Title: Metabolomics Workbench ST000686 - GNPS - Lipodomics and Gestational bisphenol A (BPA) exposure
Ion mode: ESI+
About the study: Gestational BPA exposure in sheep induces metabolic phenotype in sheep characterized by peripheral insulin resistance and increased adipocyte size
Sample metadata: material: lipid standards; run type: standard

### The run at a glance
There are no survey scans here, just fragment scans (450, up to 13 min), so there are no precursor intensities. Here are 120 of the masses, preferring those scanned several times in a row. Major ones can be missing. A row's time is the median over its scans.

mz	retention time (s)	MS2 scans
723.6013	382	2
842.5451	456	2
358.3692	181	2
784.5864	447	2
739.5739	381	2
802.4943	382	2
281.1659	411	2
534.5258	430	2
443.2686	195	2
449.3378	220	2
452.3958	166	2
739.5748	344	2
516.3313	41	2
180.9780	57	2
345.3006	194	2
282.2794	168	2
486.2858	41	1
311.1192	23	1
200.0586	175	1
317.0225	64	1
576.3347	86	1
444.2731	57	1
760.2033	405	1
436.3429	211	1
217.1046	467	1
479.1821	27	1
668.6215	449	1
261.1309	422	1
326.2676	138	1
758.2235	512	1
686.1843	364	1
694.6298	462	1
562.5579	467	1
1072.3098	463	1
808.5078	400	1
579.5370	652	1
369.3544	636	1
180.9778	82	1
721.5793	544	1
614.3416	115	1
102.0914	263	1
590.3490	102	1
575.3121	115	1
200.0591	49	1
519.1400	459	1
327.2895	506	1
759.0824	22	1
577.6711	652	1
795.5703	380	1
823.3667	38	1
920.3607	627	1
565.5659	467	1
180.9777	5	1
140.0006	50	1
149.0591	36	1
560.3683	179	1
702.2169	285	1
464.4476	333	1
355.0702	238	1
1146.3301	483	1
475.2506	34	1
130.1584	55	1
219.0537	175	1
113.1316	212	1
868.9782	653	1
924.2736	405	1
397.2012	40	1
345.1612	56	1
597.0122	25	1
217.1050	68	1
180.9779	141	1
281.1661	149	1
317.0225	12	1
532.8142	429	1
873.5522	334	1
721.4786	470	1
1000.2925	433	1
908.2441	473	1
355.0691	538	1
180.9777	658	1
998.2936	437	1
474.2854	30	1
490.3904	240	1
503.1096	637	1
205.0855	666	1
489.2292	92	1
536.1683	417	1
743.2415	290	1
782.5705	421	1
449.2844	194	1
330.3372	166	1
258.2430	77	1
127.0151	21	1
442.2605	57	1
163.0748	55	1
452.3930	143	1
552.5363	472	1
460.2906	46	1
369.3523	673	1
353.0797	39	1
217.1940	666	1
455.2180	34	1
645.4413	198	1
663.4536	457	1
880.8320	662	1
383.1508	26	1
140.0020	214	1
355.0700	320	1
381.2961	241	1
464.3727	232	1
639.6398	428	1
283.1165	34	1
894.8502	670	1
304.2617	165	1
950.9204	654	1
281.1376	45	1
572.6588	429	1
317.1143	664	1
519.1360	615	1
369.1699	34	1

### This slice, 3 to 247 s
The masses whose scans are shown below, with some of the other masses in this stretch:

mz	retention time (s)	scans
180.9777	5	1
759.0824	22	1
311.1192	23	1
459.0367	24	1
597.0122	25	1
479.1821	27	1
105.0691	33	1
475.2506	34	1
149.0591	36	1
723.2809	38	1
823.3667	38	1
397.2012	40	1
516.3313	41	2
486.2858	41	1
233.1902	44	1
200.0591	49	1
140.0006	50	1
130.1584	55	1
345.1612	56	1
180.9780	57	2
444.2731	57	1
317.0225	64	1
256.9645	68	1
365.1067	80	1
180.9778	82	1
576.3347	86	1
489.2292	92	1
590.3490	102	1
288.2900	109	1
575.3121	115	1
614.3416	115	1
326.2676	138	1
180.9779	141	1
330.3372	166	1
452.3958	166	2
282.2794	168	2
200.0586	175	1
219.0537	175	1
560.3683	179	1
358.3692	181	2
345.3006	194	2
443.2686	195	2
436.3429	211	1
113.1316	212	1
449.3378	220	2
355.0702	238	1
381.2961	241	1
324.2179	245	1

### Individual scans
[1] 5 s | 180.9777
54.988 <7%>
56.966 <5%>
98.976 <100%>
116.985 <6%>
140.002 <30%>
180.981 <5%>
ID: Reads as inorganic or metal-containing ion. Estimated probability 0.80.

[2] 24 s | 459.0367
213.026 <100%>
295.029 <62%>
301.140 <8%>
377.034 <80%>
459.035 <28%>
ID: Formula candidates: C12H15N2O17+ 0.10.

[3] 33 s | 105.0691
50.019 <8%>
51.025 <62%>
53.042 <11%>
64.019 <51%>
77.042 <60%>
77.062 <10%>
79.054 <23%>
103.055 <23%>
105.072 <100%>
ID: Tentative composition C8H9+. Possibly formed in the source. Some main peaks are unassigned, so the spectrum may be mixed.

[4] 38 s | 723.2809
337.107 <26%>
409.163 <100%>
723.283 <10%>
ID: Formula candidates: C42H43O11+ 0.10.

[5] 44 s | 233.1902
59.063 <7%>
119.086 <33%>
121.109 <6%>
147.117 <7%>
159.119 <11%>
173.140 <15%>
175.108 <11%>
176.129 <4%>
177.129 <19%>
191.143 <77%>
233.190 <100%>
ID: Tentative composition C16H25O+. The call may need more than this one scan. Estimated probability 0.70.
Peaks:
  119.086 C9H11+
  147.117 C11H15+ (loss of C5H10O)
  191.143 C13H19O+ (loss of C3H6)
  233.190 C16H25O+ (precursor)

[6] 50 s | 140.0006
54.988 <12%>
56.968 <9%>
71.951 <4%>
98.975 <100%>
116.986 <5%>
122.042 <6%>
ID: Reads as inorganic or metal-containing ion. Estimated probability 0.80.

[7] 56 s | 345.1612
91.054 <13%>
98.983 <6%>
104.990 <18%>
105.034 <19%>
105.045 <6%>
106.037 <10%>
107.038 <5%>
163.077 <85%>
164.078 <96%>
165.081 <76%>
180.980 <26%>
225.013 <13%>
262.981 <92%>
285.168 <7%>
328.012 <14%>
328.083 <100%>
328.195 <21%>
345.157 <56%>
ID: By mass alone: 105.045 C6H5N2+, 91.054 C7H7+.

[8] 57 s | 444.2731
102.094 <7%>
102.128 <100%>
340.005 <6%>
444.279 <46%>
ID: By mass alone: 102.128 C6H16N+. Formula candidates: C26H38NO5+ 0.17.

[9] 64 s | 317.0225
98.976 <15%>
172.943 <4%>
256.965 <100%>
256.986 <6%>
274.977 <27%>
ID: Reads as inorganic or metal-containing ion. Estimated probability 0.80.

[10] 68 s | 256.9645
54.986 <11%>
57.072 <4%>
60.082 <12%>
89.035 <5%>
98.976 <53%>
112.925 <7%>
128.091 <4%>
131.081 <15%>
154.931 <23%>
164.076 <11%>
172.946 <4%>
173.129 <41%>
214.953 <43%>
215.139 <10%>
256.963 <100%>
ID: Mass differences fit C2H2O to 214.953.

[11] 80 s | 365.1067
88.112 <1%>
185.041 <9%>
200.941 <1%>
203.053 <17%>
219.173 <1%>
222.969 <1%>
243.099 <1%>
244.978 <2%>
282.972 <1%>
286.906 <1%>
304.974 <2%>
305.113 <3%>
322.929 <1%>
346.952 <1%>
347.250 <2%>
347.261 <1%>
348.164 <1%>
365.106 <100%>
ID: Ion C12H22NaO11+, likely [M+Na]+ of C12H22O11; structure open. Estimated probability 0.76.
Peaks:
  185.041 C6H10NaO5+
  203.053 C6H12NaO6+
  365.106 C12H22NaO11+ (precursor)

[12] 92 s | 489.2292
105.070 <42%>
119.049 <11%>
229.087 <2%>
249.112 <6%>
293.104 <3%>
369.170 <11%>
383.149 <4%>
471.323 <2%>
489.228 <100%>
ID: By mass alone: 105.070 C8H9+. Formula candidates: C30H33O6+ 0.23.

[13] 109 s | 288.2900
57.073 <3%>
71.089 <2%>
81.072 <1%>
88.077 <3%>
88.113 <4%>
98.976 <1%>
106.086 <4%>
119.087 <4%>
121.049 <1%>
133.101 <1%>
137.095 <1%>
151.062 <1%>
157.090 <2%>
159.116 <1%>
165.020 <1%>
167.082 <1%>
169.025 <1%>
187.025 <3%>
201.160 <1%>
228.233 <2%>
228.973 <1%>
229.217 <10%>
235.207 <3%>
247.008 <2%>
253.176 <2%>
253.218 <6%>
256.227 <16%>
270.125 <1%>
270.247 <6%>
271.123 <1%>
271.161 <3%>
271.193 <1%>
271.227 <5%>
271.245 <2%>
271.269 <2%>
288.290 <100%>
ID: Tentative composition C17H38NO2+.

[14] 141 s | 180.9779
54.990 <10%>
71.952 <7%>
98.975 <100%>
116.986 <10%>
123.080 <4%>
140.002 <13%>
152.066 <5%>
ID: Reads as inorganic or metal-containing ion. Estimated probability 0.80.

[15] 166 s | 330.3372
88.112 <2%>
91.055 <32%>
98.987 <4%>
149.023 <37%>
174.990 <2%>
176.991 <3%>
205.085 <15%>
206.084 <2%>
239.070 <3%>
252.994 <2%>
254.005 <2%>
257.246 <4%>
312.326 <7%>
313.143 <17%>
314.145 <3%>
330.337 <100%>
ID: Tentative composition C20H44NO2+.

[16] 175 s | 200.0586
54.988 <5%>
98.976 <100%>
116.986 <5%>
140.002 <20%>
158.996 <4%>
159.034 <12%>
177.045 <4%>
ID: Reads as calcium adduct ion (CaC7H14NO3+). Estimated probability 0.58.

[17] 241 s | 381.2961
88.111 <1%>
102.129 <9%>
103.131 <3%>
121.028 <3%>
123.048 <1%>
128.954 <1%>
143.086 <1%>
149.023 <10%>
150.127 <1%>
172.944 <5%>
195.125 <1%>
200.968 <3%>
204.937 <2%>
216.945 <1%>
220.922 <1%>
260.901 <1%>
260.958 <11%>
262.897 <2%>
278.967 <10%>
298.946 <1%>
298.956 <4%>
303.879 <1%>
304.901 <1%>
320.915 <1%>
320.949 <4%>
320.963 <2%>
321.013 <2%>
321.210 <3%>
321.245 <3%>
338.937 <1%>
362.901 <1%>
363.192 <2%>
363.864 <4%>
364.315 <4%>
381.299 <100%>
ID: By mass alone: 143.086 C11H11+, 102.129 C6H16N+.

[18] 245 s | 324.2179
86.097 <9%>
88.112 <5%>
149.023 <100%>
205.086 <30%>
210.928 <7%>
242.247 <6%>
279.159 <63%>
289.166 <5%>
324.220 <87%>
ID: Tentative composition C18H30NO4+. The call may need more than this one scan. Estimated probability 0.68.
Peaks:
  149.023 C8H5O3+
  279.159 C16H23O4+ (loss of C2H7N)
  324.220 C18H30NO4+ (precursor)
Ranked candidates for C18H26O4 [M+NH4]+:
  Dipentyl phthalate, CCCCCOC(=O)c1ccccc1C(=O)OCCCCC 24%
  something else 76%

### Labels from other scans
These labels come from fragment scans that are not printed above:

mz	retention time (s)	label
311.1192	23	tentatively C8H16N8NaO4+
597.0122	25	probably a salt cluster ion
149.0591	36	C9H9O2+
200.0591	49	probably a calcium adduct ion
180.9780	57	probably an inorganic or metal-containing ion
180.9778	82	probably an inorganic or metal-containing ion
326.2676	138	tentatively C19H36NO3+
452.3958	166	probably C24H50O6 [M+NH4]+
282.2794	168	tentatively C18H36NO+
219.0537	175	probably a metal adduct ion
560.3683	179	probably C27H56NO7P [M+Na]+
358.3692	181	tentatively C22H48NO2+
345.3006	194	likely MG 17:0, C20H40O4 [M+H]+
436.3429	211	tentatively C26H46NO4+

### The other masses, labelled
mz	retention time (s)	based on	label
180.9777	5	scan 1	probably an inorganic or metal-containing ion
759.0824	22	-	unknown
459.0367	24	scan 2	unknown
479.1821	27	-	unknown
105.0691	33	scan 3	tentatively C8H9+ (the spectrum may be mixed)
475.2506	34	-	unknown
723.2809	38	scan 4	unknown
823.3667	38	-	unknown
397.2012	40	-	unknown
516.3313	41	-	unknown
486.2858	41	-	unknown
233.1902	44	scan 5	tentatively C16H25O+
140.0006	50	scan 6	probably an inorganic or metal-containing ion
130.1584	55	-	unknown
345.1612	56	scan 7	unknown
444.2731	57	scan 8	unknown
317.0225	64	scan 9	probably an inorganic or metal-containing ion
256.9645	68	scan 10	unknown
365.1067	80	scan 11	probably C12H22O11 [M+Na]+
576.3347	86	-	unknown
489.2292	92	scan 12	unknown
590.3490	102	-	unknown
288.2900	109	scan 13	tentatively C17H38NO2+
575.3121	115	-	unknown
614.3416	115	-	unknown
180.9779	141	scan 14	probably an inorganic or metal-containing ion
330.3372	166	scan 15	tentatively C20H44NO2+
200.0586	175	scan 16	probably a calcium adduct ion
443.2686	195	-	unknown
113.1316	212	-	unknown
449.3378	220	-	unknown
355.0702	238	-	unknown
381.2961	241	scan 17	unknown
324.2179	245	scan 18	tentatively C18H30NO4+